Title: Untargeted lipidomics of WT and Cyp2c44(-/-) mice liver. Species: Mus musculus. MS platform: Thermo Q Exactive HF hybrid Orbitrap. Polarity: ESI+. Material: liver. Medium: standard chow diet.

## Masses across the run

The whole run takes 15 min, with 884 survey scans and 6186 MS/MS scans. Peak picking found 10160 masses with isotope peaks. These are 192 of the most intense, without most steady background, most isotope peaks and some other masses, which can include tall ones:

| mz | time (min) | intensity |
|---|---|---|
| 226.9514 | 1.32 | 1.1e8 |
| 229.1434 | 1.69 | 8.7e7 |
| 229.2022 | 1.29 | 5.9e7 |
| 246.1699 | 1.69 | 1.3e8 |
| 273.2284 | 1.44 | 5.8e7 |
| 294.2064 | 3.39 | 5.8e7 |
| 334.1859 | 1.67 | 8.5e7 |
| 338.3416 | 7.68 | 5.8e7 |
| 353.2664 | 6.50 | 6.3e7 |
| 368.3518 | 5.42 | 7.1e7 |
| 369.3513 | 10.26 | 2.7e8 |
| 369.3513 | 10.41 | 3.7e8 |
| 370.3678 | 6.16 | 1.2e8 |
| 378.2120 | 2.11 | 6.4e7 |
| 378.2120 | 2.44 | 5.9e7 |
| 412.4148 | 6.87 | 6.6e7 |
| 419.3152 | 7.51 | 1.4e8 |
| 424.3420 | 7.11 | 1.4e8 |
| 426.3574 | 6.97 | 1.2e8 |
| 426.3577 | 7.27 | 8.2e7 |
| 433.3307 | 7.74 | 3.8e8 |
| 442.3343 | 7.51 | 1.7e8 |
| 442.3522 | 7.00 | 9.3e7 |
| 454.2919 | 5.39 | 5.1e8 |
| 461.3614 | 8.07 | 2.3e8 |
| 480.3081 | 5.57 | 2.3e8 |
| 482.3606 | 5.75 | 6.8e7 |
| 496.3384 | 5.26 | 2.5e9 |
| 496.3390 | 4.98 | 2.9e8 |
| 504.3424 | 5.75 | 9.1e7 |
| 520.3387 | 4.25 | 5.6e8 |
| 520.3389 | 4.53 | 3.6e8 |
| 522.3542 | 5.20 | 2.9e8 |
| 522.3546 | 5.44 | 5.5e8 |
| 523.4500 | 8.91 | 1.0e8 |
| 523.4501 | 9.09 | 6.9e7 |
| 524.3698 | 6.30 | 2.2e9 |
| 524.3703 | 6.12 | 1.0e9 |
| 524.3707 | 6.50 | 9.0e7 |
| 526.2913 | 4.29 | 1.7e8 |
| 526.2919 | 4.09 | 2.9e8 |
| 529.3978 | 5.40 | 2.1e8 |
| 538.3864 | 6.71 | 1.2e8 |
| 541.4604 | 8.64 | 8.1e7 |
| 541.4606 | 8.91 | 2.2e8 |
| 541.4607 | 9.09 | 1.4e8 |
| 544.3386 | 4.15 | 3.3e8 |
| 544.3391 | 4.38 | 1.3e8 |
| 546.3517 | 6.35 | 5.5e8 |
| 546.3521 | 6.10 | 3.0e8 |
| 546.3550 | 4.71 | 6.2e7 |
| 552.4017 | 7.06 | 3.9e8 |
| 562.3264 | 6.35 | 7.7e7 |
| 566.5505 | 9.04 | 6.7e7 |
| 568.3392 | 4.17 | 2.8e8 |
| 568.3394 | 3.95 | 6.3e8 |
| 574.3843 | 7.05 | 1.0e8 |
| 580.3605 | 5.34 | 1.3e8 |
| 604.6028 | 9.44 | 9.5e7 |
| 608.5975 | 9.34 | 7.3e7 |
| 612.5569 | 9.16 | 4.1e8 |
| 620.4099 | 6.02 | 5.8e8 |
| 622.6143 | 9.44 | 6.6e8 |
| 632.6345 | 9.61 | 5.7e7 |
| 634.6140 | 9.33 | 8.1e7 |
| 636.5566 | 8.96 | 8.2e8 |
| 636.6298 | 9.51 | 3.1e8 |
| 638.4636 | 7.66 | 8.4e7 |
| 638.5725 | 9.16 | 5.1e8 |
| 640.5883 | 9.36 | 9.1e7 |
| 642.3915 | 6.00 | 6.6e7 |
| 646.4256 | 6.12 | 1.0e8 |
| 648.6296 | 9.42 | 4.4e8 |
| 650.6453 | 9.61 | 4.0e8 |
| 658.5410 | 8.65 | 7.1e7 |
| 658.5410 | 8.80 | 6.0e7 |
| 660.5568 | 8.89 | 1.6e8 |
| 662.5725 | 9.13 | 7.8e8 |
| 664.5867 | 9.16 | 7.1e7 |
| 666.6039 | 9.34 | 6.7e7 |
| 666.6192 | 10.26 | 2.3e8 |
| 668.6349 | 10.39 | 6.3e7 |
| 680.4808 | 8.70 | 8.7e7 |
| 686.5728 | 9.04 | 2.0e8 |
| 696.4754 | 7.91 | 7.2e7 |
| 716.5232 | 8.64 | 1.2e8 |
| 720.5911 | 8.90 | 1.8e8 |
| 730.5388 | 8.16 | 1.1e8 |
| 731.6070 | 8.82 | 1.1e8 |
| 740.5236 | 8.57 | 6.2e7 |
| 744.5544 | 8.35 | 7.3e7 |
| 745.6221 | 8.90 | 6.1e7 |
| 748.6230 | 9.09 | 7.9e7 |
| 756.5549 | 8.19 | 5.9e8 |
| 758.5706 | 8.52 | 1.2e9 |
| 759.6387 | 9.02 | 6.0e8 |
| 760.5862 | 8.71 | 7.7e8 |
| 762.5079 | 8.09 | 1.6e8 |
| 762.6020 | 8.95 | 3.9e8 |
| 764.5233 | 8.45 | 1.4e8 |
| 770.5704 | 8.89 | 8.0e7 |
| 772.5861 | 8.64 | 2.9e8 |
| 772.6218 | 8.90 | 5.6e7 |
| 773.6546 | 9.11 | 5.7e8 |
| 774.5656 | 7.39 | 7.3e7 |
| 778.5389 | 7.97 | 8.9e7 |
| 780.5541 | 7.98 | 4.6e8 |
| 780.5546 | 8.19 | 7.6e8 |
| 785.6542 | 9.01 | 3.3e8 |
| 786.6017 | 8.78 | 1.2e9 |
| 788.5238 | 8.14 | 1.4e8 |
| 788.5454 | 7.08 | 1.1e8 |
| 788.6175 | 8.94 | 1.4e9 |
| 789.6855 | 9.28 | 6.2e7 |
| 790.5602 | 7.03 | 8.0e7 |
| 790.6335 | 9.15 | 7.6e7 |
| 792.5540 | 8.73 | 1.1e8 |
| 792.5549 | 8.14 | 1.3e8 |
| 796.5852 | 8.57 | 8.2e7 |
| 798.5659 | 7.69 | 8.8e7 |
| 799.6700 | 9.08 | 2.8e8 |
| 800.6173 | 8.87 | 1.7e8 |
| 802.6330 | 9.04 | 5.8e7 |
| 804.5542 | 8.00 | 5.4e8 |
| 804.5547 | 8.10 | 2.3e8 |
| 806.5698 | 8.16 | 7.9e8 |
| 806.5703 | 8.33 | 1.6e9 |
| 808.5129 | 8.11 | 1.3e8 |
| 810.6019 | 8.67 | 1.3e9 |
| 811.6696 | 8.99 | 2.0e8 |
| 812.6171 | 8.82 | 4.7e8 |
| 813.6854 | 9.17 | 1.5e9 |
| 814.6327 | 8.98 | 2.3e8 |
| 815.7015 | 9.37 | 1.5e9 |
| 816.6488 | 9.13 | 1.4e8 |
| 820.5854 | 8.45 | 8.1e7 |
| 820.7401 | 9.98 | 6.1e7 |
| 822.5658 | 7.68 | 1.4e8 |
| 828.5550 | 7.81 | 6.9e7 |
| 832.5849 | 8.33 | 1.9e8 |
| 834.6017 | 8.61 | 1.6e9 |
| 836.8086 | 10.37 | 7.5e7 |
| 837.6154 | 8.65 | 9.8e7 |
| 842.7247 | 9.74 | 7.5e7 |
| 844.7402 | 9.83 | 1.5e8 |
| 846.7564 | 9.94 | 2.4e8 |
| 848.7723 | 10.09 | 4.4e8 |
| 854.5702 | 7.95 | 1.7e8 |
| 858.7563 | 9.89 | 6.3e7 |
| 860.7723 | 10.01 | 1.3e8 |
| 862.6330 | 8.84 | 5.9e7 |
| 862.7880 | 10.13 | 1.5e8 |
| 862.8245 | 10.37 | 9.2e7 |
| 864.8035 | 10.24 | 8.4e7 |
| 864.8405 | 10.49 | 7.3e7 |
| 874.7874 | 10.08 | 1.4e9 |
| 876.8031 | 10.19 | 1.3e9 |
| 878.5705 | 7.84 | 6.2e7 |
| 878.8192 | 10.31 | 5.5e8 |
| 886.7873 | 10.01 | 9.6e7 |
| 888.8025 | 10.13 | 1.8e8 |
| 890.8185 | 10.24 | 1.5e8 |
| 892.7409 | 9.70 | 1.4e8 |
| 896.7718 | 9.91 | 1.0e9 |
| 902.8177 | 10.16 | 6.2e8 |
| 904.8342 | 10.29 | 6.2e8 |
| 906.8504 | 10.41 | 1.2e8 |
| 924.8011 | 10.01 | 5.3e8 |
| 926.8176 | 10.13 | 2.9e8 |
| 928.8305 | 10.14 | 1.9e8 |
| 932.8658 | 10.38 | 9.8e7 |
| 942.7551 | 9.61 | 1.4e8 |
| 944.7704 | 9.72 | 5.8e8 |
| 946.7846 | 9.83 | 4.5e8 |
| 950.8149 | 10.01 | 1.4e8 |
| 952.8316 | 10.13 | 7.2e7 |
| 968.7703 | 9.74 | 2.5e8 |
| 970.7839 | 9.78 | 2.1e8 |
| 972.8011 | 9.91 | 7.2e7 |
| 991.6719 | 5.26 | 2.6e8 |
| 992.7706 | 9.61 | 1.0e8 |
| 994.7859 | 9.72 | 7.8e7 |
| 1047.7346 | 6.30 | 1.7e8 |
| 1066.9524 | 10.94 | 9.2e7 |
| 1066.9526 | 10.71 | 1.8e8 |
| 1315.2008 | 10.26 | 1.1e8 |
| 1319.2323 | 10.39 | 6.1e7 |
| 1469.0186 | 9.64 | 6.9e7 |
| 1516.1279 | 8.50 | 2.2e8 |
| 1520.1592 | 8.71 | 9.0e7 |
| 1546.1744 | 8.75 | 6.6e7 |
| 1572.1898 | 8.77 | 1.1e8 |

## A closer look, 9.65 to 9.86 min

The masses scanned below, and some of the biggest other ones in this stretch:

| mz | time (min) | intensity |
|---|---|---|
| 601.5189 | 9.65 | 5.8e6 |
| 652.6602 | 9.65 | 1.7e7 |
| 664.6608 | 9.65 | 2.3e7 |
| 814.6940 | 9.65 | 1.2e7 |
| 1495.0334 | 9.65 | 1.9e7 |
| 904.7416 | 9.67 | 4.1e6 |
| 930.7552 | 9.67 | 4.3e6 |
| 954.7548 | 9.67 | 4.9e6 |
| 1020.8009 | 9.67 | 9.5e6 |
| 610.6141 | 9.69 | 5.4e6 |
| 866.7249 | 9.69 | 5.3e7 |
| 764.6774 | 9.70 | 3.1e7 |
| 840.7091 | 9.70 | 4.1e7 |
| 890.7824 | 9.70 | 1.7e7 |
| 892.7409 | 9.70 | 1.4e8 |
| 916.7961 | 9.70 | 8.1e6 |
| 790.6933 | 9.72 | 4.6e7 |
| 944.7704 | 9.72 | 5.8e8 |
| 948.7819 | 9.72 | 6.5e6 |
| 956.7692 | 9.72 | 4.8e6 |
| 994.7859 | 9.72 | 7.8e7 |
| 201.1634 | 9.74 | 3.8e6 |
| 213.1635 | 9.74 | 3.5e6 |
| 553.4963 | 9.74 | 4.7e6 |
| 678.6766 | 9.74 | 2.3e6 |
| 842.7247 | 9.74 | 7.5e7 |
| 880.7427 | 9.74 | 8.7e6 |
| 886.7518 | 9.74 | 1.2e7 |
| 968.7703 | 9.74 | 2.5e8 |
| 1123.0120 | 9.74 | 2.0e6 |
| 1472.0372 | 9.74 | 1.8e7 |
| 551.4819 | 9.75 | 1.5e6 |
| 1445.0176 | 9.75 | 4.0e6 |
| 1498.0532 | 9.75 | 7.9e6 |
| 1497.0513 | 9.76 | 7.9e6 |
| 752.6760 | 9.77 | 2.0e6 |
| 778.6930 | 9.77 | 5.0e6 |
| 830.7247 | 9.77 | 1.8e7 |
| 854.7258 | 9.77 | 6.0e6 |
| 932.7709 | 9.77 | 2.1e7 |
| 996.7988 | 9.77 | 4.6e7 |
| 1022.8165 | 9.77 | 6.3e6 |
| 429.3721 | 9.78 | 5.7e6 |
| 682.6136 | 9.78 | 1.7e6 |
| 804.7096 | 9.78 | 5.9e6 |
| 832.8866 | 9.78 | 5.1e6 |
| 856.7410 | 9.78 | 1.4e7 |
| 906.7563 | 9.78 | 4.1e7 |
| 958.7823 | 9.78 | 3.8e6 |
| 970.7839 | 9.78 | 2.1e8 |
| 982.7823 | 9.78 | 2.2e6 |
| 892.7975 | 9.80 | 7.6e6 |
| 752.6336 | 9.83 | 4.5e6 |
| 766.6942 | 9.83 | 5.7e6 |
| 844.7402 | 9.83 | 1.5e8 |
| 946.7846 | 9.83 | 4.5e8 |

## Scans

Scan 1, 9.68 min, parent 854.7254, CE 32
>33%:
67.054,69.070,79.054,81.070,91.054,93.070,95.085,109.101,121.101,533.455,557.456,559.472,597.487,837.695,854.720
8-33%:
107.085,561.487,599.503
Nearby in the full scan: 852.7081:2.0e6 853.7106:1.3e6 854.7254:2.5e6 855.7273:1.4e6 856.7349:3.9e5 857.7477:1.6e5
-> [M+NH4]+ of TG 51:6, C54H92O6 (rule-based lipid annotation).
Peak formulas, by exact mass: 67.054 C5H7+ | 69.070 C5H9+ | 79.054 C6H7+ | 81.070 C6H9+ | 91.054 C7H7+ | 93.070 C7H9+ | 95.085 C7H11+ | 107.085 C8H11+ | 109.101 C8H13+ | 533.455 C34H61O4+ | 557.456 C36H61O4+ | 559.472 C36H63O4+ | 561.487 C36H65O4+ | 597.487 C39H65O4+ | 599.503 C39H67O4+ | 837.695 C54H93O6+ | 854.720 C54H96NO6+ precursor

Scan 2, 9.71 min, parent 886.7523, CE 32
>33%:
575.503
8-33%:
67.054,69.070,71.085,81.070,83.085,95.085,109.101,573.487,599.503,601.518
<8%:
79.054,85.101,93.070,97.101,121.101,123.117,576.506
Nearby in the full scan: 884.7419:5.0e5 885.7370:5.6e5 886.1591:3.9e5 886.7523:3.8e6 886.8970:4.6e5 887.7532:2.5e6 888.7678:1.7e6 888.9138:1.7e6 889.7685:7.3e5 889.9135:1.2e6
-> Likely formula C55H96O7 ([M+NH4]+, ion C55H100NO7+). (p = 0.96). Class: Glycerolipids.
Peak formulas, by exact mass: 67.054 C5H7+ | 69.070 C5H9+ | 71.085 C5H11+ | 79.054 C6H7+ | 81.070 C6H9+ | 83.085 C6H11+ | 85.101 C6H13+ | 93.070 C7H9+ | 95.085 C7H11+ | 97.101 C7H13+ | 109.101 C8H13+ | 573.487 C37H65O4+ | 575.503 C37H67O4+ | 599.503 C39H67O4+ | 601.518 C39H69O4+

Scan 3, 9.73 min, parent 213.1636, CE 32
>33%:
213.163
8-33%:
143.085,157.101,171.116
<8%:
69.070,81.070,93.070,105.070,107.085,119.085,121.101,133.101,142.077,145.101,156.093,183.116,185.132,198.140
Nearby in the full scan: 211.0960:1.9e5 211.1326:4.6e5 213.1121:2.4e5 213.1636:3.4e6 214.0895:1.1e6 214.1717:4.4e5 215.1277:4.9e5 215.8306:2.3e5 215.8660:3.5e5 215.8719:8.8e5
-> Ion formula probably C16H21+. May be an in-source fragment. (p = 0.80).
Peak formulas, by exact mass: 69.070 C5H9+ | 81.070 C6H9+ | 93.070 C7H9+ | 105.070 C8H9+ | 107.085 C8H11+ | 119.085 C9H11+ | 133.101 C10H13+ | 143.085 C11H11+ | 145.101 C11H13+ | 157.101 C12H13+ | 171.116 C13H15+ | 183.116 C14H15+ | 185.132 C14H17+ | 198.140 C15H18+• | 213.163 C16H21+ precursor

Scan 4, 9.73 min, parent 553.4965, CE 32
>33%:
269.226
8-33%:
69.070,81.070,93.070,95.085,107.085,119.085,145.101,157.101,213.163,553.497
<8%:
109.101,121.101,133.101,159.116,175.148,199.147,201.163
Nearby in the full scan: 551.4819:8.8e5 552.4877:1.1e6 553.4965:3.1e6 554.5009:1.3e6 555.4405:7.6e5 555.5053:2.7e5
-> [M+H]+ of C38H64O2; a weak lead is VAE 18:0, CCCCCCCCCCCCCCCCCC(=O)OCC=C(C)C=CC=C(C)C=CC1=C(C)CCCC1(C)C or something close to it. (p = 0.68).
Peak formulas, by exact mass: 69.070 C5H9+ | 81.070 C6H9+ | 93.070 C7H9+ | 95.085 C7H11+ | 107.085 C8H11+ | 109.101 C8H13+ | 119.085 C9H11+ | 133.101 C10H13+ | 145.101 C11H13+ | 157.101 C12H13+ | 159.116 C12H15+ | 175.148 C13H19+ | 199.147 C15H19+ | 201.163 C15H21+ | 213.163 C16H21+ | 269.226 C20H29+ | 553.497 C38H65O2+ precursor

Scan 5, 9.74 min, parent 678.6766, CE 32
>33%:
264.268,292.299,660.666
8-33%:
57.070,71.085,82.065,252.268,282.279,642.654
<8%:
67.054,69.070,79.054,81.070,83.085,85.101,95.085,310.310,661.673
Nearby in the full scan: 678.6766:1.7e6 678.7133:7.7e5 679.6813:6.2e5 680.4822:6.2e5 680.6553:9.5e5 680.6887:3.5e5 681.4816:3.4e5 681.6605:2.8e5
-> Level 3: Cer 44:1;O2 | C44H87NO3 | [M+H]+. Only the total of carbons and double bonds is known.
Peak formulas, by exact mass: 57.070 C4H9+ | 67.054 C5H7+ | 69.070 C5H9+ | 71.085 C5H11+ | 81.070 C6H9+ | 82.065 C5H8N+ | 83.085 C6H11+ | 85.101 C6H13+ | 95.085 C7H11+ | 252.268 C17H34N+ | 264.268 C18H34N+ | 282.279 C18H36NO+ | 292.299 C20H38N+ | 310.310 C20H40NO+ | 642.654 C44H84NO+ | 660.666 C44H86NO2+

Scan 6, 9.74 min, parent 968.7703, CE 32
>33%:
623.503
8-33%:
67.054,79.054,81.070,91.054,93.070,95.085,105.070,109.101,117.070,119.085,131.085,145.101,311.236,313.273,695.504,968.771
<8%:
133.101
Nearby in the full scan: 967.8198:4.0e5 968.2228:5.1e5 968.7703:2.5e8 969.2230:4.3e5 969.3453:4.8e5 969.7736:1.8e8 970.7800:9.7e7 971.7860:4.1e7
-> [M+NH4]+ of TG 60:12, C63H98O6 (rule-based lipid annotation).
Peak formulas, by exact mass: 67.054 C5H7+ | 79.054 C6H7+ | 81.070 C6H9+ | 91.054 C7H7+ | 93.070 C7H9+ | 95.085 C7H11+ | 105.070 C8H9+ | 109.101 C8H13+ | 117.070 C9H9+ | 119.085 C9H11+ | 131.085 C10H11+ | 133.101 C10H13+ | 145.101 C11H13+ | 311.236 C22H31O+ | 313.273 C19H37O3+ | 623.503 C41H67O4+ | 695.504 C47H67O4+ | 968.771 C63H102NO6+ precursor

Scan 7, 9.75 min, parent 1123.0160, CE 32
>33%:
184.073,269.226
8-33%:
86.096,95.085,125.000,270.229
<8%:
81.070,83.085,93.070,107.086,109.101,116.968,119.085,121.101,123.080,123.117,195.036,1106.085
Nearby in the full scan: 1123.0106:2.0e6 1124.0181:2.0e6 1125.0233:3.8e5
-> Comes out with scan 4, and together they fit one molecule, C38H64O2, as [M+H]+ there and [2M+NH4]+ here. Without that clue: Low-mass fragments fit 109.101 C8H13+, 95.085 C7H11+, 93.070 C7H9+, 86.096 C5H12N+, 81.070 C6H9+. No formula scored well. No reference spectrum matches.

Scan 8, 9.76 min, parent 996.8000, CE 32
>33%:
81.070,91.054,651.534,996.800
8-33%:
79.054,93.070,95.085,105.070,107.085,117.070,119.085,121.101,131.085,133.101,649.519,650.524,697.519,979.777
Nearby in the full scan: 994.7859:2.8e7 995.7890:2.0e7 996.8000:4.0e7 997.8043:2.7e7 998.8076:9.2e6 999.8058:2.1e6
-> Lipid: TG 62:12 (C65H102O6, [M+NH4]+).
Peak formulas, by exact mass: 79.054 C6H7+ | 81.070 C6H9+ | 91.054 C7H7+ | 93.070 C7H9+ | 95.085 C7H11+ | 105.070 C8H9+ | 107.085 C8H11+ | 117.070 C9H9+ | 119.085 C9H11+ | 131.085 C10H11+ | 133.101 C10H13+ | 649.519 C43H69O4+ | 650.524 C43H70O4+• | 651.534 C43H71O4+ | 697.519 C47H69O4+ | 979.777 C65H103O6+ | 996.800 C65H106NO6+ precursor

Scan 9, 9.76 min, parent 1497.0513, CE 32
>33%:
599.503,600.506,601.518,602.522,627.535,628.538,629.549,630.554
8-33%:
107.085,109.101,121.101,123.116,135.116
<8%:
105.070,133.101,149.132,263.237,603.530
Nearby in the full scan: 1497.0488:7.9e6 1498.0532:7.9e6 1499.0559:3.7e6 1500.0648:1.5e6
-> Ion formula probably C83H152NO17P2+. Some main peaks are unassigned, so the spectrum may be mixed.

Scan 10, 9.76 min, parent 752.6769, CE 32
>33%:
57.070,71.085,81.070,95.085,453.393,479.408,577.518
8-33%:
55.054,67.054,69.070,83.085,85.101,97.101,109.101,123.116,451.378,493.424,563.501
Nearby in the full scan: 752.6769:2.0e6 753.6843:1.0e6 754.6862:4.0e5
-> Level 3: TG 43:1 | C46H86O6 | [M+NH4]+. Only the total of carbons and double bonds is known.
Peak formulas, by exact mass: 55.054 C4H7+ | 57.070 C4H9+ | 67.054 C5H7+ | 69.070 C5H9+ | 71.085 C5H11+ | 81.070 C6H9+ | 83.085 C6H11+ | 85.101 C6H13+ | 95.085 C7H11+ | 97.101 C7H13+ | 109.101 C8H13+ | 451.378 C28H51O4+ | 453.393 C28H53O4+ | 479.408 C30H55O4+ | 493.424 C31H57O4+ | 563.501 C36H67O4+ | 577.518 C37H69O4+

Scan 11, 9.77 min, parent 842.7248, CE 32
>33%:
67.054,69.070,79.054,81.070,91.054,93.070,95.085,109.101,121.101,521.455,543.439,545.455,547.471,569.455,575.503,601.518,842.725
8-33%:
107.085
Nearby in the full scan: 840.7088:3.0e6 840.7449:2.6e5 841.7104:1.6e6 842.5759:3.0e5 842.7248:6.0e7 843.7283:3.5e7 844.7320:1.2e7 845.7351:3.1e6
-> triacylglycerol; TG 50:5; C53H92O6; [M+NH4]+.
Peak formulas, by exact mass: 67.054 C5H7+ | 69.070 C5H9+ | 79.054 C6H7+ | 81.070 C6H9+ | 91.054 C7H7+ | 93.070 C7H9+ | 95.085 C7H11+ | 107.085 C8H11+ | 109.101 C8H13+ | 521.455 C33H61O4+ | 543.439 C35H59O4+ | 545.455 C35H61O4+ | 547.471 C35H63O4+ | 569.455 C37H61O4+ | 575.503 C37H67O4+ | 601.518 C39H69O4+ | 842.725 C53H96NO6+ precursor

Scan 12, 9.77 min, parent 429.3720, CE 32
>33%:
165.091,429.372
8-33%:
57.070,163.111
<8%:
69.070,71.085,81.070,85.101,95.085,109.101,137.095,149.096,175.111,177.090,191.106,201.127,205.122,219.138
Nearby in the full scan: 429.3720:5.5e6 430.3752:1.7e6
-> The ion is C29H49O2+. (p = 0.99).
Peak formulas, by exact mass: 57.070 C4H9+ | 69.070 C5H9+ | 71.085 C5H11+ | 81.070 C6H9+ | 85.101 C6H13+ | 95.085 C7H11+ | 109.101 C8H13+ | 137.095 C9H13O+ | 149.096 C10H13O+ | 163.111 C11H15O+ | 165.091 C10H13O2+ | 175.111 C12H15O+ | 177.090 C11H13O2+ | 191.106 C12H15O2+ | 205.122 C13H17O2+ | 219.138 C14H19O2+ | 429.372 C29H49O2+ precursor

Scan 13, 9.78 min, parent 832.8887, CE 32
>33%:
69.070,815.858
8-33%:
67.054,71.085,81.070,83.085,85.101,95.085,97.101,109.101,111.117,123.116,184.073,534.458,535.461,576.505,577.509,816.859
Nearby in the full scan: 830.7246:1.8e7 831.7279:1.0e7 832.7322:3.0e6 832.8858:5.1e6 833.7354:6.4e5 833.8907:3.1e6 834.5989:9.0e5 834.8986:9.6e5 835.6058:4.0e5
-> Losses from the precursor: NH3 to 815.858. Low-mass fragments fit 111.117 C8H15+, 109.101 C8H13+, 97.101 C7H13+, 95.085 C7H11+, 85.101 C6H13+, 83.085 C6H11+, 81.070 C6H9+, 71.085 C5H11+, 69.070 C5H9+, 67.054 C5H7+. No formula scored well. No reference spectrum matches.

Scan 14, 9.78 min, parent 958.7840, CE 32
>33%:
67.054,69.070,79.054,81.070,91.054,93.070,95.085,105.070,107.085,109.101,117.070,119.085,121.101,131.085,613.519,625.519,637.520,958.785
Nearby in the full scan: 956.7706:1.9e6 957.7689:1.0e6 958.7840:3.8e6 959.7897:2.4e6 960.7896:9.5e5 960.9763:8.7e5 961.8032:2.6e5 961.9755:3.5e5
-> triacylglycerol; TG 59:10; C62H100O6; [M+NH4]+.
Peak formulas, by exact mass: 67.054 C5H7+ | 69.070 C5H9+ | 79.054 C6H7+ | 81.070 C6H9+ | 91.054 C7H7+ | 93.070 C7H9+ | 95.085 C7H11+ | 105.070 C8H9+ | 107.085 C8H11+ | 109.101 C8H13+ | 117.070 C9H9+ | 119.085 C9H11+ | 131.085 C10H11+ | 613.519 C40H69O4+ | 625.519 C41H69O4+ | 637.520 C42H69O4+ | 958.785 C62H104NO6+ precursor

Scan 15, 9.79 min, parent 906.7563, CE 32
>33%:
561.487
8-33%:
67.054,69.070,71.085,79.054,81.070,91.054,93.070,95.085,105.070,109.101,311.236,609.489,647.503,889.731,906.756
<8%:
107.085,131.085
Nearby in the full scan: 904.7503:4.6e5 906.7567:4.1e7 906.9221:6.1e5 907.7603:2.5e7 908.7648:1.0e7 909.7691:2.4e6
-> Level 3: TG 55:8 | C58H96O6 | [M+NH4]+.
Peak formulas, by exact mass: 67.054 C5H7+ | 69.070 C5H9+ | 71.085 C5H11+ | 79.054 C6H7+ | 81.070 C6H9+ | 91.054 C7H7+ | 93.070 C7H9+ | 95.085 C7H11+ | 105.070 C8H9+ | 107.085 C8H11+ | 109.101 C8H13+ | 131.085 C10H11+ | 311.236 C22H31O+ | 561.487 C36H65O4+ | 609.489 C40H65O4+ | 647.503 C43H67O4+ | 889.731 C58H97O6+ | 906.756 C58H100NO6+ precursor

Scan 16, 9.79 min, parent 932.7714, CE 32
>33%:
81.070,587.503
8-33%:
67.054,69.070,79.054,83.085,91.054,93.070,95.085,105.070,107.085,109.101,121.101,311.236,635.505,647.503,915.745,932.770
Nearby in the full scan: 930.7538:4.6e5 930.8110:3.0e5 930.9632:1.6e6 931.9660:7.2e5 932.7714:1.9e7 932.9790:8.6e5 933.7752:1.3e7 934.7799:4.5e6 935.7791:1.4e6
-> [M+NH4]+ of TG 57:9, C60H98O6 (rule-based lipid annotation).
Peak formulas, by exact mass: 67.054 C5H7+ | 69.070 C5H9+ | 79.054 C6H7+ | 81.070 C6H9+ | 83.085 C6H11+ | 91.054 C7H7+ | 93.070 C7H9+ | 95.085 C7H11+ | 105.070 C8H9+ | 107.085 C8H11+ | 109.101 C8H13+ | 311.236 C22H31O+ | 587.503 C38H67O4+ | 635.505 C42H67O4+ | 647.503 C43H67O4+ | 915.745 C60H99O6+ | 932.770 C60H102NO6+ precursor

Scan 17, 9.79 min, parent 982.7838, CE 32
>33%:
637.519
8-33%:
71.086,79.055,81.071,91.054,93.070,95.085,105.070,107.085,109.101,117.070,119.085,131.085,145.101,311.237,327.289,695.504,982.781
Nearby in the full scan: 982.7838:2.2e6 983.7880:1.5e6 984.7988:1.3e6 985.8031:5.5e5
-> Lipid: TG 61:12 (C64H100O6, [M+NH4]+).
Peak formulas, by exact mass: 71.086 C5H11+ | 79.055 C6H7+ | 81.071 C6H9+ | 91.054 C7H7+ | 93.070 C7H9+ | 95.085 C7H11+ | 105.070 C8H9+ | 107.085 C8H11+ | 109.101 C8H13+ | 117.070 C9H9+ | 119.085 C9H11+ | 131.085 C10H11+ | 145.101 C11H13+ | 311.237 C22H31O+ | 327.289 C20H39O3+ | 637.519 C42H69O4+ | 695.504 C47H67O4+ | 982.781 C64H104NO6+ precursor

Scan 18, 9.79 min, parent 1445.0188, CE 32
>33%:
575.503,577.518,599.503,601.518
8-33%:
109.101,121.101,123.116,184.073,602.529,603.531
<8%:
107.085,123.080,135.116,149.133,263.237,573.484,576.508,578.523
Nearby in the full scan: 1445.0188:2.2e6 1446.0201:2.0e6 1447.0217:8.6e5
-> Ion formula probably C79H148NO17P2+. Some main peaks are unassigned, so the spectrum may be mixed.

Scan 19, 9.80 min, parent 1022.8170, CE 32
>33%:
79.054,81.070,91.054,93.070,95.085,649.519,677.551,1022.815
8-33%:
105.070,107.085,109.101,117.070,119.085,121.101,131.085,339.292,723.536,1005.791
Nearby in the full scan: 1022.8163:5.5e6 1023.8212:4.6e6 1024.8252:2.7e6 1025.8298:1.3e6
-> Ion formula probably C67H108NO6+.
Peak formulas, by exact mass: 79.054 C6H7+ | 81.070 C6H9+ | 91.054 C7H7+ | 93.070 C7H9+ | 95.085 C7H11+ | 105.070 C8H9+ | 107.085 C8H11+ | 109.101 C8H13+ | 117.070 C9H9+ | 119.085 C9H11+ | 131.085 C10H11+ | 339.292 C24H37N+• | 649.519 C43H69O4+ | 677.551 C45H73O4+ | 723.536 C49H71O4+ | 1005.791 C67H105O6+ | 1022.815 C67H108NO6+ precursor

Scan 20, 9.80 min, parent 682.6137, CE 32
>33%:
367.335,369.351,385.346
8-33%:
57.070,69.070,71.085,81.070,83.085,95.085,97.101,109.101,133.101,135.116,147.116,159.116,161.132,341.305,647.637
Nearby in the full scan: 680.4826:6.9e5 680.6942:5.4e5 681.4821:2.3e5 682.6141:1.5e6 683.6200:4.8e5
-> Tentatively the lipid CE 18:2;O (C45H76O3, [M+NH4]+). (p = 0.57).
Peak formulas, by exact mass: 57.070 C4H9+ | 69.070 C5H9+ | 71.085 C5H11+ | 81.070 C6H9+ | 83.085 C6H11+ | 95.085 C7H11+ | 97.101 C7H13+ | 109.101 C8H13+ | 133.101 C10H13+ | 135.116 C10H15+ | 147.116 C11H15+ | 159.116 C12H15+ | 161.132 C12H17+ | 341.305 C21H41O3+ | 367.335 C27H43+ | 369.351 C27H45+ | 385.346 C27H45O+

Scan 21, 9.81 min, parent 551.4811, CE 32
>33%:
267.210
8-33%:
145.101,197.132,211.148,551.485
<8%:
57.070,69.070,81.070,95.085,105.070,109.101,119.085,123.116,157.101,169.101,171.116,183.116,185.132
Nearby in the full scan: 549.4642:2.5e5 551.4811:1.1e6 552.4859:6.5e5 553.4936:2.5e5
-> Ion formula probably C38H63O2+. (p = 0.55).
Possible structures for C38H62O2 [M+H]+ (probability): CCCCCCCCCCCCCCCCCC(=O)OCC=C(C)C=CC=C(C)C=CC1=C(C)C=CCC1(C)C (in silico): 18% | something else: 82%
Peak formulas, by exact mass: 57.070 C4H9+ | 69.070 C5H9+ | 81.070 C6H9+ | 95.085 C7H11+ | 105.070 C8H9+ | 109.101 C8H13+ | 119.085 C9H11+ | 145.101 C11H13+ | 157.101 C12H13+ | 169.101 C13H13+ | 171.116 C13H15+ | 183.116 C14H15+ | 185.132 C14H17+ | 197.132 C15H17+ | 211.148 C16H19+ | 267.210 C20H27+ | 551.485 C38H63O2+ precursor

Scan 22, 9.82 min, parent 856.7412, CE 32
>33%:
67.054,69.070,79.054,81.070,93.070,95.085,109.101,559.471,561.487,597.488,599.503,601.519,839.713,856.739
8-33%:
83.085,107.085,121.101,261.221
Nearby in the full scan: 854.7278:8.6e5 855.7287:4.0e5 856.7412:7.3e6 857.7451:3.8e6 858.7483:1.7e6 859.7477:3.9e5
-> [M+NH4]+ of TG 51:5, C54H94O6 (rule-based lipid annotation).
Peak formulas, by exact mass: 67.054 C5H7+ | 69.070 C5H9+ | 79.054 C6H7+ | 81.070 C6H9+ | 83.085 C6H11+ | 93.070 C7H9+ | 95.085 C7H11+ | 107.085 C8H11+ | 109.101 C8H13+ | 261.221 C18H29O+ | 559.471 C36H63O4+ | 561.487 C36H65O4+ | 597.488 C39H65O4+ | 599.503 C39H67O4+ | 601.519 C39H69O4+ | 839.713 C54H95O6+ | 856.739 C54H98NO6+ precursor

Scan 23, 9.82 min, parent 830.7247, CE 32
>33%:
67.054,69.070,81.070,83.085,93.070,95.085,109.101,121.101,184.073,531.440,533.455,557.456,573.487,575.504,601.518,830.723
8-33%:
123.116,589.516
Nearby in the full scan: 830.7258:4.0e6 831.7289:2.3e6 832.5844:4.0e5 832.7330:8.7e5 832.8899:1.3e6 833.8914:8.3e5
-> Level 3: TG 49:4 | C52H92O6 | [M+NH4]+. Sum composition; the individual chains are not resolved.
Peak formulas, by exact mass: 67.054 C5H7+ | 69.070 C5H9+ | 81.070 C6H9+ | 83.085 C6H11+ | 93.070 C7H9+ | 95.085 C7H11+ | 109.101 C8H13+ | 531.440 C34H59O4+ | 533.455 C34H61O4+ | 557.456 C36H61O4+ | 573.487 C37H65O4+ | 575.504 C37H67O4+ | 589.516 C38H69O4+ | 601.518 C39H69O4+ | 830.723 C52H96NO6+ precursor

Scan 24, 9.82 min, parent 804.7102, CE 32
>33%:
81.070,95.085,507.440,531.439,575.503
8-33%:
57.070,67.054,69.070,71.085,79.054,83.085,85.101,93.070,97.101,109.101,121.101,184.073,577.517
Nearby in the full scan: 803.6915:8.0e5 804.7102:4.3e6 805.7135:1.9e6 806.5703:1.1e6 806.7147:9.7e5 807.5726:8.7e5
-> triacylglycerol; TG 47:3; C50H90O6; [M+NH4]+.
Peak formulas, by exact mass: 57.070 C4H9+ | 67.054 C5H7+ | 69.070 C5H9+ | 71.085 C5H11+ | 79.054 C6H7+ | 81.070 C6H9+ | 83.085 C6H11+ | 85.101 C6H13+ | 93.070 C7H9+ | 95.085 C7H11+ | 97.101 C7H13+ | 109.101 C8H13+ | 507.440 C32H59O4+ | 531.439 C34H59O4+ | 575.503 C37H67O4+ | 577.517 C37H69O4+

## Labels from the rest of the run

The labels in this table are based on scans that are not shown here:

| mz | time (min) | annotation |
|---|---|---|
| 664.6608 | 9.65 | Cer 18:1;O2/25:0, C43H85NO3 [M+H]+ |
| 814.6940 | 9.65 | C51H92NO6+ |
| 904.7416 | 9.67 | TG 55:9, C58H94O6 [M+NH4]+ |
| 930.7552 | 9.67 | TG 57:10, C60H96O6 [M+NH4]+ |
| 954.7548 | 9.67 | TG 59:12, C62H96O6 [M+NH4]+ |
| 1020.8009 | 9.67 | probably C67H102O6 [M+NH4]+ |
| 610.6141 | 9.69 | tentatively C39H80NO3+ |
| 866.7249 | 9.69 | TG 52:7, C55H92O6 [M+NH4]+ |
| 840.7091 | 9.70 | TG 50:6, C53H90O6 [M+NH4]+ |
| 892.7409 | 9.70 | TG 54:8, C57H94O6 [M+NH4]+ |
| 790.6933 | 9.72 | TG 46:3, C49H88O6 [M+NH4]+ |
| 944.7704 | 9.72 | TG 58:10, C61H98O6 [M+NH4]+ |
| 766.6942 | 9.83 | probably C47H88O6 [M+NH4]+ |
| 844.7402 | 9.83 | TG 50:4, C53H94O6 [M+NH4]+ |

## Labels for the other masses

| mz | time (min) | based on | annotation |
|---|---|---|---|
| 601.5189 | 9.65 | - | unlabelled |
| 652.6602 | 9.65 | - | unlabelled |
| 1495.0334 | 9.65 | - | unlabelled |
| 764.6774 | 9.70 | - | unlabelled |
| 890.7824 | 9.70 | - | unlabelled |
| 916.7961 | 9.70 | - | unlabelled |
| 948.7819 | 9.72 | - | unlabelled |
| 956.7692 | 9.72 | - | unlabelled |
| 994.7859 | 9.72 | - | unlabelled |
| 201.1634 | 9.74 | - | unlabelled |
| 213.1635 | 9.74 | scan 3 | tentatively C16H21+ |
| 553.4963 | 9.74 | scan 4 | tentatively VAE 18:0 or an isomer, C38H64O2 [M+H]+ |
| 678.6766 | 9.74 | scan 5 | Cer 44:1;O2, C44H87NO3 [M+H]+ |
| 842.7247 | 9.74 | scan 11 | TG 50:5, C53H92O6 [M+NH4]+ |
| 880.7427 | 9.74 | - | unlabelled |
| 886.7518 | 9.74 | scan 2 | probably C55H96O7 [M+NH4]+ |
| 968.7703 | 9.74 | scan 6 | TG 60:12, C63H98O6 [M+NH4]+ |
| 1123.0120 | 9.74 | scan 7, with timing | probably [2M+NH4]+ of the molecule that gives 553.4963 (tentatively VAE 18:0 or an isomer) |
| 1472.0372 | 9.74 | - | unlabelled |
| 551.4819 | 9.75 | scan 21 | tentatively C38H63O2+ |
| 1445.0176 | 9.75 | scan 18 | tentatively C79H148NO17P2+ (the spectrum may be mixed) |
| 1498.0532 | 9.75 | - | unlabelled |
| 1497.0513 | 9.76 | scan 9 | tentatively C83H152NO17P2+ (the spectrum may be mixed) |
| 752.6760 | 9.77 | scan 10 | TG 43:1, C46H86O6 [M+NH4]+ |
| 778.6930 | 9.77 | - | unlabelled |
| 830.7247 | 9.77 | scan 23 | TG 49:4, C52H92O6 [M+NH4]+ |
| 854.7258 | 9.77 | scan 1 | TG 51:6, C54H92O6 [M+NH4]+ |
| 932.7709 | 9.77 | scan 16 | TG 57:9, C60H98O6 [M+NH4]+ |
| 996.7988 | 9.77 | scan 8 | TG 62:12, C65H102O6 [M+NH4]+ |
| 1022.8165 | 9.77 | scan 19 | tentatively C67H108NO6+ |
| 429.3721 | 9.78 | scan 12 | C29H49O2+ |
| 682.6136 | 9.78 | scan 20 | tentatively CE 18:2;O, C45H76O3 [M+NH4]+ |
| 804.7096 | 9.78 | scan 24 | TG 47:3, C50H90O6 [M+NH4]+ |
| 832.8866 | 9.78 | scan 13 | unlabelled |
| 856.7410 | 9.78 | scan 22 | TG 51:5, C54H94O6 [M+NH4]+ |
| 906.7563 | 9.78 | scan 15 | TG 55:8, C58H96O6 [M+NH4]+ |
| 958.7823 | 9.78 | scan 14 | TG 59:10, C62H100O6 [M+NH4]+ |
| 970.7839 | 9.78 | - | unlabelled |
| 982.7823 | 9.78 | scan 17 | TG 61:12, C64H100O6 [M+NH4]+ |
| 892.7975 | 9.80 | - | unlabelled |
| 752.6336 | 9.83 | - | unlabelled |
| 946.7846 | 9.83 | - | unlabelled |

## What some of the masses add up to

- At 9.74 min, 2 masses probably come from one molecule, tentatively VAE 18:0 or an isomer (C38H64O2): 553.4963 [M+H]+ and 1123.0120 [2M+NH4]+.